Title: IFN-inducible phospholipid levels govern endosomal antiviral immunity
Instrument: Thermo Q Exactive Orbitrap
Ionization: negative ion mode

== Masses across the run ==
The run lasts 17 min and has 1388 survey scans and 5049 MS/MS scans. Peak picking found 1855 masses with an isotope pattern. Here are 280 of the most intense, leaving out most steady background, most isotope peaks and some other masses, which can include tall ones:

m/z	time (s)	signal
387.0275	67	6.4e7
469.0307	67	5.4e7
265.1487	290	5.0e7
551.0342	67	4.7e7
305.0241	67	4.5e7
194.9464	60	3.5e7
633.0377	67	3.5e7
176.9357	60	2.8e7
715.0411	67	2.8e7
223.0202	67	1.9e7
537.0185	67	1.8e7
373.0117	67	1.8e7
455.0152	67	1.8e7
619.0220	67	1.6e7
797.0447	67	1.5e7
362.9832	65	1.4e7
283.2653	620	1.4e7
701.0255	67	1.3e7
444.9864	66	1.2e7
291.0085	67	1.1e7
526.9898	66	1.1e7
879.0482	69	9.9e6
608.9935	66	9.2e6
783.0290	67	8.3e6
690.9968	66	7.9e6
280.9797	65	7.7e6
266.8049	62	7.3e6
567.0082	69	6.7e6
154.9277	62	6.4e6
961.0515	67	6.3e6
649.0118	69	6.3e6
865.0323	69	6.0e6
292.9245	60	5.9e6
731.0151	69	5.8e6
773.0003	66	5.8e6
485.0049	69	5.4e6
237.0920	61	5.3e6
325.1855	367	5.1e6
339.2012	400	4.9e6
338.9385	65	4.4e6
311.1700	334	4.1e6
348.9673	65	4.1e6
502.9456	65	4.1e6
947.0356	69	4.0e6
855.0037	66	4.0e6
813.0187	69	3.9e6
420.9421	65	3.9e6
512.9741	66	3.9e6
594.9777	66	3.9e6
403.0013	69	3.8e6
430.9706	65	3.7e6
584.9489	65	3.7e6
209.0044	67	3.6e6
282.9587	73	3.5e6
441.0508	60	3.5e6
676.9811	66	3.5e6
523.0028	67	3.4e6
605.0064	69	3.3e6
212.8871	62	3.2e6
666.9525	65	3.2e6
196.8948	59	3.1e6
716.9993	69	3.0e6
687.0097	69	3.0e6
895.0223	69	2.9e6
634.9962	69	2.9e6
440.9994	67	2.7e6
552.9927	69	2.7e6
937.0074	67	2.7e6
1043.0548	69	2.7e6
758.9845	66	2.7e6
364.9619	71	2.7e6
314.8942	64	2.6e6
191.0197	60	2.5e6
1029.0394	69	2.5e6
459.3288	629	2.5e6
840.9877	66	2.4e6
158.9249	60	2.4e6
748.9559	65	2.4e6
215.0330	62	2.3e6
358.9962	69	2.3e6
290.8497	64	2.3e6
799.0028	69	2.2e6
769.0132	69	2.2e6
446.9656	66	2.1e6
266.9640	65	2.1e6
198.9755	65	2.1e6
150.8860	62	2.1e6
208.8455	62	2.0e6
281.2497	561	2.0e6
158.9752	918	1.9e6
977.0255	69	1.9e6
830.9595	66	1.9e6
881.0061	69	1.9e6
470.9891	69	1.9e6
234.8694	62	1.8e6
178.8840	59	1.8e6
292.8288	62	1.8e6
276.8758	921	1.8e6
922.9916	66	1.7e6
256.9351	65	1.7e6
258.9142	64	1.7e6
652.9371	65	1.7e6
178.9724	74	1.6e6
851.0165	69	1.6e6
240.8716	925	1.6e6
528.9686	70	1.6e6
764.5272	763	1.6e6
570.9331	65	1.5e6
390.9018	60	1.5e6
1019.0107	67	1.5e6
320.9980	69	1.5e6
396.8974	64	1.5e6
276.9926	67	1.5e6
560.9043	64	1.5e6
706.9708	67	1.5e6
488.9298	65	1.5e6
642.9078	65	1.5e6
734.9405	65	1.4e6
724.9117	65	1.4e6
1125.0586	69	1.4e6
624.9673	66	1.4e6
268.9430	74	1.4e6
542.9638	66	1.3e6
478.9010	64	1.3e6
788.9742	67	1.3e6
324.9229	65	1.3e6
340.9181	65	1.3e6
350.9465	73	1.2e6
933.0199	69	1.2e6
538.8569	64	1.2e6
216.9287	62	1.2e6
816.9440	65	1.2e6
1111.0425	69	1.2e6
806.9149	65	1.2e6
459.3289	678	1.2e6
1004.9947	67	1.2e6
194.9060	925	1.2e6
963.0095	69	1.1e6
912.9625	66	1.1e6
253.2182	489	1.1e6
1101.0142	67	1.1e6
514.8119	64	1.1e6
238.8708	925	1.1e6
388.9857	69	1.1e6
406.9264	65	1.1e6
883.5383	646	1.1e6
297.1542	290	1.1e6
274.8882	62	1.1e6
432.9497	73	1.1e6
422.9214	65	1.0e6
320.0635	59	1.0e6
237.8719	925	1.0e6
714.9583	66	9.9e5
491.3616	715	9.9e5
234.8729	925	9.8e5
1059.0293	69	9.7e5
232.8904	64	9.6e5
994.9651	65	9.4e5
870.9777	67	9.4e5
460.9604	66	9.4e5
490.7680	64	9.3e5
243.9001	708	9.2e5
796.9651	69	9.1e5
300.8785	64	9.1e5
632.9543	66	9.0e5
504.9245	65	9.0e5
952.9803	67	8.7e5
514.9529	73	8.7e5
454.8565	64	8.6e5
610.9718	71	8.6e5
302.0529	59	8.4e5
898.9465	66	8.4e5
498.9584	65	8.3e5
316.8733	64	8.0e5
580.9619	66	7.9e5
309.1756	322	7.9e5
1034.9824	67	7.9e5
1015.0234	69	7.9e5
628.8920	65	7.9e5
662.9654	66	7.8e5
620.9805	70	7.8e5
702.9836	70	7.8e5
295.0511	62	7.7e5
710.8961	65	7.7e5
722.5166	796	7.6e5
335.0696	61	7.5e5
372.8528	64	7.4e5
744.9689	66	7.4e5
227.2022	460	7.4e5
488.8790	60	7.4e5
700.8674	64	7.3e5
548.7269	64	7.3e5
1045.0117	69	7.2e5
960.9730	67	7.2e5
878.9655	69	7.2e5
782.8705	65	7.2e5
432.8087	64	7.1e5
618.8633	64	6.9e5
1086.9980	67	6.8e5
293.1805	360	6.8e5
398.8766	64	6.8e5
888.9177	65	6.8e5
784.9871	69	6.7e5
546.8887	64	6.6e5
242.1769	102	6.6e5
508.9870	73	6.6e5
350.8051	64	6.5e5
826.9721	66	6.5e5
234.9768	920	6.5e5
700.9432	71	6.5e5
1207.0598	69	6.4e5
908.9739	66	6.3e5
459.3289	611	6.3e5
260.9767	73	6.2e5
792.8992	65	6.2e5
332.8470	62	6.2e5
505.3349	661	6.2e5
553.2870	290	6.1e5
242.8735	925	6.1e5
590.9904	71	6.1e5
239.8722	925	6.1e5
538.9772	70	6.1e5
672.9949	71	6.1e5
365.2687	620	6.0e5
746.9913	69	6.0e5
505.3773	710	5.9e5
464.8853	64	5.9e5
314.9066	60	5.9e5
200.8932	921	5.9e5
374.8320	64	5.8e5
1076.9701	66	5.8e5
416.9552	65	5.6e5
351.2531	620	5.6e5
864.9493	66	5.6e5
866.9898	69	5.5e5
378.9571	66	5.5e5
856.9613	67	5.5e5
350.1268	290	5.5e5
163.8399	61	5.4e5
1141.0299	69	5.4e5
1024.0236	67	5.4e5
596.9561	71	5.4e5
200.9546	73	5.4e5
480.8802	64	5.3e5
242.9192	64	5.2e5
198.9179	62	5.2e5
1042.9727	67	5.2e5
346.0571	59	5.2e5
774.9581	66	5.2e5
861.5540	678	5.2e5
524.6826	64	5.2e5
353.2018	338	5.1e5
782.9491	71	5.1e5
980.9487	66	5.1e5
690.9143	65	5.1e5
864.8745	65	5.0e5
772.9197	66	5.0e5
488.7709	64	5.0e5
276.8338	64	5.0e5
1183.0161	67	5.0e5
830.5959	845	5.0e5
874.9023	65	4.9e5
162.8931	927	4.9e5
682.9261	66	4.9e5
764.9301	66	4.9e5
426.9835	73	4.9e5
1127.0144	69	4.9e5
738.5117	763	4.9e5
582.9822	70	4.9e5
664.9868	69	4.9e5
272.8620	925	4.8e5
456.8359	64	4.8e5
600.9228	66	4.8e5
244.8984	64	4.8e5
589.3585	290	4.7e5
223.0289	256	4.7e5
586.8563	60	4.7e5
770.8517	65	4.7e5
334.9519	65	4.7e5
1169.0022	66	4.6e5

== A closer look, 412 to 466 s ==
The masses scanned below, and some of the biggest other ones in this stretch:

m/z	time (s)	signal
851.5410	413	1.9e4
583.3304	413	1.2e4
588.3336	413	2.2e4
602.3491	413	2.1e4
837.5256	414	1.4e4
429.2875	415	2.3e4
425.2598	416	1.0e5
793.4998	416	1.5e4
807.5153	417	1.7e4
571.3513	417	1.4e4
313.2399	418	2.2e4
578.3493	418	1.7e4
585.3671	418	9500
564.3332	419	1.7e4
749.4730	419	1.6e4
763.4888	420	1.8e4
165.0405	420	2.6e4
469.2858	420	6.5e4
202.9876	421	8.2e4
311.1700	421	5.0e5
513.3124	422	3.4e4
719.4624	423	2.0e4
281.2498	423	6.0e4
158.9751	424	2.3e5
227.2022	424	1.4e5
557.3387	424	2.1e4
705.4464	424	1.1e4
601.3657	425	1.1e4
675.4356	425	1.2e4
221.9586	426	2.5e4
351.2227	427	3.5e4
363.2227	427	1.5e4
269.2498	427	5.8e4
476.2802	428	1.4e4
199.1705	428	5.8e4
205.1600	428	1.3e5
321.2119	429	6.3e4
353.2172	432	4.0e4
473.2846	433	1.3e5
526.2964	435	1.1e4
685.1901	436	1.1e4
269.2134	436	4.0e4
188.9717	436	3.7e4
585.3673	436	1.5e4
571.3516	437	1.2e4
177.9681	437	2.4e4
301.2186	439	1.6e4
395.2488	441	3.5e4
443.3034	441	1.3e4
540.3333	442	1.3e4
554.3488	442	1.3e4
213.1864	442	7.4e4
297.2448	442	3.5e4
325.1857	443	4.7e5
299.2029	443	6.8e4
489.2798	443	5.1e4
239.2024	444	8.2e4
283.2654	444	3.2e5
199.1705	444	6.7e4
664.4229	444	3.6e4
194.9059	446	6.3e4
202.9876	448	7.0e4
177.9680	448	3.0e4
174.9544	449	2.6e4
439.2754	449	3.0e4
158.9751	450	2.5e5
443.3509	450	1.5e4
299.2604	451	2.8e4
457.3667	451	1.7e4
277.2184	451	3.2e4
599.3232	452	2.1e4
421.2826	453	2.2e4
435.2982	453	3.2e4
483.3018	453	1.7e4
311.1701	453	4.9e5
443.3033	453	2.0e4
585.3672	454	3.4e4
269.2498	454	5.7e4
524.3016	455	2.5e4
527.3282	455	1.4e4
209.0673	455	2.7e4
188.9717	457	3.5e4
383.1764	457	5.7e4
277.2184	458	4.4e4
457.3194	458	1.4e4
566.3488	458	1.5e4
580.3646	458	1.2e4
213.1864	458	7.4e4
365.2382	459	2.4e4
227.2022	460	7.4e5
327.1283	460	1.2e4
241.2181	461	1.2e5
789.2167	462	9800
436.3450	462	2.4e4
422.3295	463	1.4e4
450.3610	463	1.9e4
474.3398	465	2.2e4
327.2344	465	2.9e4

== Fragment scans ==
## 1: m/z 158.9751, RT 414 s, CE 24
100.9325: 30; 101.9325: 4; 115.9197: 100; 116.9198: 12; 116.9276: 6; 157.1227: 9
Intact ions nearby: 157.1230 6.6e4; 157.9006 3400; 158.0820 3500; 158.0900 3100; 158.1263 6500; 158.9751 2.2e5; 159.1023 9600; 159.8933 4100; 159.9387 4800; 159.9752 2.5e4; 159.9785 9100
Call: Reads as inorganic or metal-containing ion.

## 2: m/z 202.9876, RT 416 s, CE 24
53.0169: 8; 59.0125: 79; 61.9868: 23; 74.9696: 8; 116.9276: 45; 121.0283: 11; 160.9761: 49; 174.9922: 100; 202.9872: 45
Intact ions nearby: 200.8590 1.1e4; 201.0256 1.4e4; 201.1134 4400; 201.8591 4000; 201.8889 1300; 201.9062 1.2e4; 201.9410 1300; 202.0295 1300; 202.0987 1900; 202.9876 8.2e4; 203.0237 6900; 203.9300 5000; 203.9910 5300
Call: Precursor loses CO to 174.9922, C2H2O to 160.9761.

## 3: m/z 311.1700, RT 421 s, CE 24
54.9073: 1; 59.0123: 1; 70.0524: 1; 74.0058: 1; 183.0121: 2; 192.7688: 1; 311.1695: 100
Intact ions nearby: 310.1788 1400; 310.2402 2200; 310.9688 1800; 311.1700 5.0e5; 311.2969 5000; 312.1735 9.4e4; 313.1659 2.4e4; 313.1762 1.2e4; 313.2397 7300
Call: Ion formula probably C17H27O3S-.

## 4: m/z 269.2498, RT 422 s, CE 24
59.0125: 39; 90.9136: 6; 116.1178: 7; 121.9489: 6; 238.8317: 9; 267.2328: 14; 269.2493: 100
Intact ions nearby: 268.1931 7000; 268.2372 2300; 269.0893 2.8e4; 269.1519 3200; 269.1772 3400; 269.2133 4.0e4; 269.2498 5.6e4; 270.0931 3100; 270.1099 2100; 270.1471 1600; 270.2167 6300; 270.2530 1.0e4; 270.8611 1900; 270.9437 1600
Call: Ion formula probably C17H33O2-. The spectrum may be mixed.

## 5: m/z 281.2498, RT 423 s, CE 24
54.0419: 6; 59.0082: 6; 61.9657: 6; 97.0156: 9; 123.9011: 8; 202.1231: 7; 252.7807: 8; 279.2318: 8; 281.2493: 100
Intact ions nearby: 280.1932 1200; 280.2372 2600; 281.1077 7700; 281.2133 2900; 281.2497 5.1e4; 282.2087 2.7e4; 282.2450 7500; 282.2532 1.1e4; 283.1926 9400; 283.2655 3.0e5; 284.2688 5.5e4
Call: Ion formula probably C18H33O2-. This scan alone may not settle the call.

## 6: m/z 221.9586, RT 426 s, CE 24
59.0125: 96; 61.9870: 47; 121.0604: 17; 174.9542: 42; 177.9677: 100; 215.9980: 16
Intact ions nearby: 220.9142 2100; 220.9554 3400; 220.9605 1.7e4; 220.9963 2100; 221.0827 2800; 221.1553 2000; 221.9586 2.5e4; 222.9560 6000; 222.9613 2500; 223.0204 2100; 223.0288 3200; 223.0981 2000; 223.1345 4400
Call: Reads as inorganic or metal-containing ion.

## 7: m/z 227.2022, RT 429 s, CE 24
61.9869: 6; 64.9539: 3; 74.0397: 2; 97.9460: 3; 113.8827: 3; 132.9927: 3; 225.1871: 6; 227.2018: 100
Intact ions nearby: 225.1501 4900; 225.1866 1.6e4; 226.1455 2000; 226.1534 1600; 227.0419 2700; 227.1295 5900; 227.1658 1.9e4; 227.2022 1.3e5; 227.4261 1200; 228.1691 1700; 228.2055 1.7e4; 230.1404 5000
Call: Ion formula probably C14H27O2-. This scan alone may not settle the call.

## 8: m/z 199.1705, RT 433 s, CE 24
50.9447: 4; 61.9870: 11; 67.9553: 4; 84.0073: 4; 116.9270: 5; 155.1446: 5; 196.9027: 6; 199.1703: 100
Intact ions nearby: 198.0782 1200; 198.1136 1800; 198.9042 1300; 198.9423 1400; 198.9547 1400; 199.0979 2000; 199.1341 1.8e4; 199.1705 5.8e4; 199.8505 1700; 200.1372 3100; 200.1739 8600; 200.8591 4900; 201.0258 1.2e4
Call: Reads as inorganic or metal-containing ion. This scan alone may not settle the call.

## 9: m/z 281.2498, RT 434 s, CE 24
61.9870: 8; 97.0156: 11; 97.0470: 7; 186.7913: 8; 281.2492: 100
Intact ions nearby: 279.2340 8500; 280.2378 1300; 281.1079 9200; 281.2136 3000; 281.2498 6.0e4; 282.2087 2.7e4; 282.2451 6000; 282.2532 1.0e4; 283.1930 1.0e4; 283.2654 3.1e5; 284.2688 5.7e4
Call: Ion formula probably C18H33O2-.

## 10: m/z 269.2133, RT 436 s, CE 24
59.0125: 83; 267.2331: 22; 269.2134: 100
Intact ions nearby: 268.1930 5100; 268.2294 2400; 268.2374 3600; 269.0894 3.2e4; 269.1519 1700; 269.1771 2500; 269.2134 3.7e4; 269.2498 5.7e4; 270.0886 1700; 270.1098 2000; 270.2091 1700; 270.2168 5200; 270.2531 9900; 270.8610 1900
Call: Ion formula probably C16H29O3-. The spectrum may be mixed.

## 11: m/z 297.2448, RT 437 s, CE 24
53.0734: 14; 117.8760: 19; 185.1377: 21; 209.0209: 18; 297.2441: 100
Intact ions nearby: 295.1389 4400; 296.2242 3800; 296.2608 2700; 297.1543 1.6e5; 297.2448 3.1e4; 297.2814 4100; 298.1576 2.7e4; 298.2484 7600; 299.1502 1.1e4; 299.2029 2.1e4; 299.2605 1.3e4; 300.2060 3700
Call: Ion formula probably C18H33O3-. This scan alone may not settle the call. The spectrum may be mixed.

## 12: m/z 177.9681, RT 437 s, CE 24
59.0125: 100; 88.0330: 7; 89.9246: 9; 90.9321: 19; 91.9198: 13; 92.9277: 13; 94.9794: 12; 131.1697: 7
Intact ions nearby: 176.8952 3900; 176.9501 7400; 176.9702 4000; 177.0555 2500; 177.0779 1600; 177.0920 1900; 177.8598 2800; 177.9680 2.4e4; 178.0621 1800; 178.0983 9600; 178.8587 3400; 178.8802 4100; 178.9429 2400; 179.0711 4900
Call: Reads as inorganic or metal-containing ion.

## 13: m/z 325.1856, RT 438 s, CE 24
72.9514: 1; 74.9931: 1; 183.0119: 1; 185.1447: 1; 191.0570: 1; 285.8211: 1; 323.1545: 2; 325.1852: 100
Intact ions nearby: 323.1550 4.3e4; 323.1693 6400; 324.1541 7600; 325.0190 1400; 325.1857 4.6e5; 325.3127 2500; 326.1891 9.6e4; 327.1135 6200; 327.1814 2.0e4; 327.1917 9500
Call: Ion formula probably C18H29O3S-. This scan alone may not settle the call.

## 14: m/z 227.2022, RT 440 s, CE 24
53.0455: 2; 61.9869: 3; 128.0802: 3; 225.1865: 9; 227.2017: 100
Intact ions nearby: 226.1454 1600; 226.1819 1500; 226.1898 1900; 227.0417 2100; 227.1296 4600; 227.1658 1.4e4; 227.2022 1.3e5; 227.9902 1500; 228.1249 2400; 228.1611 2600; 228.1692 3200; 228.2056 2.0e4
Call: Ion formula probably C14H27O2-. This scan alone may not settle the call.

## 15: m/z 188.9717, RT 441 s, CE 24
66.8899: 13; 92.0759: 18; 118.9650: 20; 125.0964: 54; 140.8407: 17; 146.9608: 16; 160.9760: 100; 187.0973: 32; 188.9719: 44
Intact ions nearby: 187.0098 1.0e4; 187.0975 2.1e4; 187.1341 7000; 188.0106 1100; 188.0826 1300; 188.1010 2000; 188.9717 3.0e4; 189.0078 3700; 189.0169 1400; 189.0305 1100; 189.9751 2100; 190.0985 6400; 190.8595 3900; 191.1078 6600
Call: Precursor loses CO to 160.9760, C2H2O to 146.9608.

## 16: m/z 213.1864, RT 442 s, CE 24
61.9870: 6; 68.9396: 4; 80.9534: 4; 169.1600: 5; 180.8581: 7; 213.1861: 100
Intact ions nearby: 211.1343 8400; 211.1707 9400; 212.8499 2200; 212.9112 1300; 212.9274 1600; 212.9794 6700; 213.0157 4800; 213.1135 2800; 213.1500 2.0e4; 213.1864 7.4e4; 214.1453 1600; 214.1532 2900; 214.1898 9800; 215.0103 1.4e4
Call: Ion formula probably C13H25O2-. This scan alone may not settle the call.

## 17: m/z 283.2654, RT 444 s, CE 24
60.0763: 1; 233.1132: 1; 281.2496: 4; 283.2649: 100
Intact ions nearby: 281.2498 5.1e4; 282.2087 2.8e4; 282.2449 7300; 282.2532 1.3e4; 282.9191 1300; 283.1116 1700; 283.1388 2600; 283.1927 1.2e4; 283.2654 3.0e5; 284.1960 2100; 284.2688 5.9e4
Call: Likely formula C18H36O2 ([M-H]-, ion C18H35O2-).

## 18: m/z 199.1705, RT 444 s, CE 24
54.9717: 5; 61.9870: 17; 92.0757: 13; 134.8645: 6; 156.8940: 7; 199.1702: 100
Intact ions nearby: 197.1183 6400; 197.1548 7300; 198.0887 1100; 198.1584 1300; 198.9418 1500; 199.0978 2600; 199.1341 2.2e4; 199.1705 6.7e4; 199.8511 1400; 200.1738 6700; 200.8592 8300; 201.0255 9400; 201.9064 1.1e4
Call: Reads as inorganic or metal-containing ion.

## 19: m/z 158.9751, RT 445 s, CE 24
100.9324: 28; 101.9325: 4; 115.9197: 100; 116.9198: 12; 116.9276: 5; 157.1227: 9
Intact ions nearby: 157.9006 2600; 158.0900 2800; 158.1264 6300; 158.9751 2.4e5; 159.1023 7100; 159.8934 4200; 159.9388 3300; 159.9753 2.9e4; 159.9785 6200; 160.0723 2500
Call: Reads as inorganic or metal-containing ion.

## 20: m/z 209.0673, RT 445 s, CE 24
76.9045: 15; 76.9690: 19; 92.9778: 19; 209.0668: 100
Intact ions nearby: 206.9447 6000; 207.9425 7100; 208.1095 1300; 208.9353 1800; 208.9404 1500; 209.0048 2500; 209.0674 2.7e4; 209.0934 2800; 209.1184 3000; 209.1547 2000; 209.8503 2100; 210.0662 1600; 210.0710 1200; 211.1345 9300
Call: Reads as inorganic or metal-containing ion. This scan alone may not settle the call.

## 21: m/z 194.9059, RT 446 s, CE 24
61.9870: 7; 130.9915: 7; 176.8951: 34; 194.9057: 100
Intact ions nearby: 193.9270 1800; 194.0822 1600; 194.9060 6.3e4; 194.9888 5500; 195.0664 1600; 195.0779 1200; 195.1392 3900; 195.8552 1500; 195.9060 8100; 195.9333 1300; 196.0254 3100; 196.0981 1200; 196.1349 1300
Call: Reads as inorganic or metal-containing ion. This scan alone may not settle the call.

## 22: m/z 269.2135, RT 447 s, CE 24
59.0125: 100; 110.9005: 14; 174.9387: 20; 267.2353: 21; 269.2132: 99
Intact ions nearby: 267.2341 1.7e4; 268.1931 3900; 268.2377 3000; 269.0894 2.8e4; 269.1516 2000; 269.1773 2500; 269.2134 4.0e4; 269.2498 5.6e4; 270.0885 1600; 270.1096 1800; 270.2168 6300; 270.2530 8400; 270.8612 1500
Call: Ion formula probably C16H29O3-. The spectrum may be mixed.

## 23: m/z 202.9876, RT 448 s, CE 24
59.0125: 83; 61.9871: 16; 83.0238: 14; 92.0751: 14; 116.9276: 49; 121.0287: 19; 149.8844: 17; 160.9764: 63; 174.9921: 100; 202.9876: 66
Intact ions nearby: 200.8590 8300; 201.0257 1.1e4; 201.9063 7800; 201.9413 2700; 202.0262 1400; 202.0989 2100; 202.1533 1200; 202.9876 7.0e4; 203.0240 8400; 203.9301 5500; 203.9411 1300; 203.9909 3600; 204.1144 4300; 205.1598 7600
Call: Precursor loses CO to 174.9921, C2H2O to 160.9764.

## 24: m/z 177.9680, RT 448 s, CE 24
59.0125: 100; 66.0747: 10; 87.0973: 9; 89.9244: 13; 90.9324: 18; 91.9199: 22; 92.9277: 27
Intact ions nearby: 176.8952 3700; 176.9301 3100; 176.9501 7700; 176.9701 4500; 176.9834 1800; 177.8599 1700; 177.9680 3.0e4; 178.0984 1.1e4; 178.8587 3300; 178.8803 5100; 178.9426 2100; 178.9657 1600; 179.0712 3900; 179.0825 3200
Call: Reads as inorganic or metal-containing ion.

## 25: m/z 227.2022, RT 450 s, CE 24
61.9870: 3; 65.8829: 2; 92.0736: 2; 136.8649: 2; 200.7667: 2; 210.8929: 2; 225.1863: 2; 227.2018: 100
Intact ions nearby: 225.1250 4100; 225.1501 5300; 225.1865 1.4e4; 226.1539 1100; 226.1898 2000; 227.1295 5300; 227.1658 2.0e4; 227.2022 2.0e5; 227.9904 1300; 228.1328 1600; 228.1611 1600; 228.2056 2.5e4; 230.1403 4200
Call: Ion formula probably C14H27O2-. This scan alone may not settle the call.

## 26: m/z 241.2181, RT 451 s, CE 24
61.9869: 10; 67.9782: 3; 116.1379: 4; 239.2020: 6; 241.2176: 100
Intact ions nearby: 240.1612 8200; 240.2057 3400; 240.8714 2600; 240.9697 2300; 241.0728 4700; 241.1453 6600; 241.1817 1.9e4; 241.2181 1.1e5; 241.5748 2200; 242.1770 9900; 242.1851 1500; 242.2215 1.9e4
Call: Composition C15H29O2-; not identified further. This scan alone may not settle the call.

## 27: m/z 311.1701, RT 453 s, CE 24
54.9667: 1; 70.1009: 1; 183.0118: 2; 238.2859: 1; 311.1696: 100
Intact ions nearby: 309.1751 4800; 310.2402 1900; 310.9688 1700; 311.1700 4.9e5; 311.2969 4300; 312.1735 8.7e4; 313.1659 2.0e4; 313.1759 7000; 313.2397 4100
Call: Tentatively C11-LAS, CCCCCCC(CCCC)c1ccc(S(=O)(=O)O)cc1 or a related isomer (C17H28O3S, [M-H]-).

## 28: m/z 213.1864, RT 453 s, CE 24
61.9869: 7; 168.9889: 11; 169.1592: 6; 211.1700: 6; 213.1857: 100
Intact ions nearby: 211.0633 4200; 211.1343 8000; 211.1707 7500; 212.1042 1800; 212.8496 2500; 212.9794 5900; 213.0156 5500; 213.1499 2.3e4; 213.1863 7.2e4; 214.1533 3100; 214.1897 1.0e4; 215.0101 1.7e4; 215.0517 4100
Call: Ion formula probably C13H25O2-.

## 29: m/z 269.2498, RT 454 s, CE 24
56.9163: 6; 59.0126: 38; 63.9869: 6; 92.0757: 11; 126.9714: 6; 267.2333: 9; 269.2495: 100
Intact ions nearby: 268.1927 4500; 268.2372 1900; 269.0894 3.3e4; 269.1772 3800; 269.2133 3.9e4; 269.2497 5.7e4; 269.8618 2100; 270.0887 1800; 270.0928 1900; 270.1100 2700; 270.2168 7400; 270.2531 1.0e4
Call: Likely formula C17H34O2 ([M-H]-, ion C17H33O2-). The spectrum may be mixed.

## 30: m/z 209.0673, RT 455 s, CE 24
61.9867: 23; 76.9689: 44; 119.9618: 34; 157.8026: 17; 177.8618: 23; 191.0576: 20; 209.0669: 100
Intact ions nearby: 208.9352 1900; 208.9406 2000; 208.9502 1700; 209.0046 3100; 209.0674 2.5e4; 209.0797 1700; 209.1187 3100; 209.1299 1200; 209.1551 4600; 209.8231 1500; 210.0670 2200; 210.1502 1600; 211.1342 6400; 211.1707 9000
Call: Reads as inorganic or metal-containing ion. This scan alone may not settle the call.

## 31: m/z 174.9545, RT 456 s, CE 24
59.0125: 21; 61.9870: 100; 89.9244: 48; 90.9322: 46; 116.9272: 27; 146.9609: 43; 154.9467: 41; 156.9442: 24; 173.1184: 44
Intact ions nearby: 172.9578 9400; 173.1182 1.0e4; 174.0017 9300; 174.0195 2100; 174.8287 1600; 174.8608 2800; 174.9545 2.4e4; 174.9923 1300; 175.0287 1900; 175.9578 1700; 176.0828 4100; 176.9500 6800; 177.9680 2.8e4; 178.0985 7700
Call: Reads as inorganic or metal-containing ion.

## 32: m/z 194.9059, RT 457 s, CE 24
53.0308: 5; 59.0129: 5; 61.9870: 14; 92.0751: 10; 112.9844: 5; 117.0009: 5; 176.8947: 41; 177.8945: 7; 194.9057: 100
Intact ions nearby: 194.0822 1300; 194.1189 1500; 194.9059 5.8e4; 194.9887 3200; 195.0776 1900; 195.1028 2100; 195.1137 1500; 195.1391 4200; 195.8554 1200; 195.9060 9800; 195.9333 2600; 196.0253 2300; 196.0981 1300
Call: Reads as inorganic or metal-containing ion.

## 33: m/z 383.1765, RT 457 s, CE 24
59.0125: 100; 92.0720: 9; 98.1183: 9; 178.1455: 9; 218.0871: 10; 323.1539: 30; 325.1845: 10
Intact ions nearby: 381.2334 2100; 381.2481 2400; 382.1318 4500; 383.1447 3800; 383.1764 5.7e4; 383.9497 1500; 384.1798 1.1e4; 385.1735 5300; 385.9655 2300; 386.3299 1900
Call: Precursor loses C2H4O2 to 323.1539.

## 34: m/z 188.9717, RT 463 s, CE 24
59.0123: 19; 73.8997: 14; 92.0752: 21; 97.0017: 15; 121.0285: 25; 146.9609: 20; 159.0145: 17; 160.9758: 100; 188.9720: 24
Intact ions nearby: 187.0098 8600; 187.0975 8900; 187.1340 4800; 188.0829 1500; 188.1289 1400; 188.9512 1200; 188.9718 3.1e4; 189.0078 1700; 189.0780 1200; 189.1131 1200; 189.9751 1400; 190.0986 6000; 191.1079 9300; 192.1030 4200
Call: Precursor loses CO to 160.9758, C2H2O to 146.9609.

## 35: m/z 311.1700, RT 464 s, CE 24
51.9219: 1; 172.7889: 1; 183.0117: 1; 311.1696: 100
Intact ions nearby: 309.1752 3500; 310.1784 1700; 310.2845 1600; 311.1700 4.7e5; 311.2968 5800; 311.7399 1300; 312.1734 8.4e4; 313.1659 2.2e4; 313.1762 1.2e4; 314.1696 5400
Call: Tentatively C11-LAS, CCCCCCC(CCCC)c1ccc(S(=O)(=O)O)cc1 or a related isomer (C17H28O3S, [M-H]-).

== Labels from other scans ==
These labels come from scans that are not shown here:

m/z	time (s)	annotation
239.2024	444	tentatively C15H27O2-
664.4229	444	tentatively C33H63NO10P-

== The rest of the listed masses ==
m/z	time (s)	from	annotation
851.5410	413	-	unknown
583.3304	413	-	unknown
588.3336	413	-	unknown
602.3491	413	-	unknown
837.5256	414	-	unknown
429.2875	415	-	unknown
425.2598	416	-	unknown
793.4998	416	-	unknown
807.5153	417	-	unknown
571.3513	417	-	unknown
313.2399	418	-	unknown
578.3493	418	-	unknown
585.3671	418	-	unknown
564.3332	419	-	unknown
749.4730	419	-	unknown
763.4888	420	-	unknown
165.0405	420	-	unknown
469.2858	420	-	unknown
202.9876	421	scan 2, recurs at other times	unknown (perhaps background, or a peak's tail)
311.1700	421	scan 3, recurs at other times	tentatively C17H27O3S- (perhaps background, or a peak's tail)
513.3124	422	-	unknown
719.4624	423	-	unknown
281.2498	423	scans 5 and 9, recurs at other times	tentatively C18H33O2- (perhaps background, or a peak's tail)
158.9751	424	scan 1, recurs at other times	probably an inorganic or metal-containing ion (perhaps background, or a peak's tail)
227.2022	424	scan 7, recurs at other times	tentatively C14H27O2- (perhaps background, or a peak's tail)
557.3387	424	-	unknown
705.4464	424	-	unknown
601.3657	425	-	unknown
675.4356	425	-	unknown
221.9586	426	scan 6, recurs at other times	probably an inorganic or metal-containing ion (perhaps background, or a peak's tail)
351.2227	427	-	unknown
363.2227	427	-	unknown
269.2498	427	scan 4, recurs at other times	tentatively C17H33O2- (the spectrum may be mixed) (perhaps background, or a peak's tail)
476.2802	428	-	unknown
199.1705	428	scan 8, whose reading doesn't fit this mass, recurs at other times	unknown (perhaps background, or a peak's tail)
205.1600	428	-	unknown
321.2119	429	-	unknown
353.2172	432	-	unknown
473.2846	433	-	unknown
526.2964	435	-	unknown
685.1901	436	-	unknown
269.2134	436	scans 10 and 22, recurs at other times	tentatively C16H29O3- (the spectrum may be mixed) (perhaps background, or a peak's tail)
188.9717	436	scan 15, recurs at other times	unknown (perhaps background, or a peak's tail)
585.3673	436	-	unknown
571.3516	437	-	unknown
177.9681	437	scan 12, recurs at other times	probably an inorganic or metal-containing ion (perhaps background, or a peak's tail)
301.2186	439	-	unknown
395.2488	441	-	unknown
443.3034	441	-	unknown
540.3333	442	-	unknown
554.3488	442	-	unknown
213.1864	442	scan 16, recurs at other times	tentatively C13H25O2- (perhaps background, or a peak's tail)
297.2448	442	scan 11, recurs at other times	tentatively C18H33O3- (the spectrum may be mixed) (perhaps background, or a peak's tail)
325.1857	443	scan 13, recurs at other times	tentatively C18H29O3S- (perhaps background, or a peak's tail)
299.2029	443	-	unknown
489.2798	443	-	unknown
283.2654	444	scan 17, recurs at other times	probably C18H36O2 [M-H]- (perhaps background, or a peak's tail)
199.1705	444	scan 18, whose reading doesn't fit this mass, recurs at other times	unknown (perhaps background, or a peak's tail)
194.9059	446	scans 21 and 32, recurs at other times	probably an inorganic or metal-containing ion (perhaps background, or a peak's tail)
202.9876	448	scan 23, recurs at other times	unknown (perhaps background, or a peak's tail)
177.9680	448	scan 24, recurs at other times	probably an inorganic or metal-containing ion (perhaps background, or a peak's tail)
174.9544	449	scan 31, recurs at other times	probably an inorganic or metal-containing ion (perhaps background, or a peak's tail)
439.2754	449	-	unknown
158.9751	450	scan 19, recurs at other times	probably an inorganic or metal-containing ion (perhaps background, or a peak's tail)
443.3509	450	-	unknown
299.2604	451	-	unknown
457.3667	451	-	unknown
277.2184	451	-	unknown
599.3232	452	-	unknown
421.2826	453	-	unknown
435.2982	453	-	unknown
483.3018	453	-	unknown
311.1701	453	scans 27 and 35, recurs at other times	tentatively C11-LAS or an isomer, C17H28O3S [M-H]-, usually a lab contaminant (perhaps background, or a peak's tail)
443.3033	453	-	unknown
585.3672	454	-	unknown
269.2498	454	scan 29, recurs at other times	probably C17H34O2 [M-H]- (the spectrum may be mixed) (perhaps background, or a peak's tail)
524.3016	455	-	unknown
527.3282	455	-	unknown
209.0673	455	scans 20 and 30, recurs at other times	probably an inorganic or metal-containing ion (perhaps background, or a peak's tail)
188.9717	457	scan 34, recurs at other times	unknown (perhaps background, or a peak's tail)
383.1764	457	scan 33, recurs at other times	unknown (perhaps background, or a peak's tail)
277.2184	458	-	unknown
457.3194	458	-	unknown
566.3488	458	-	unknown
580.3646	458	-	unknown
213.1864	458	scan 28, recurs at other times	tentatively C13H25O2- (perhaps background, or a peak's tail)
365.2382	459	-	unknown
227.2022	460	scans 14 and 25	tentatively C14H27O2-
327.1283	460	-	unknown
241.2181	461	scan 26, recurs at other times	probably C15H29O2- (perhaps background, or a peak's tail)
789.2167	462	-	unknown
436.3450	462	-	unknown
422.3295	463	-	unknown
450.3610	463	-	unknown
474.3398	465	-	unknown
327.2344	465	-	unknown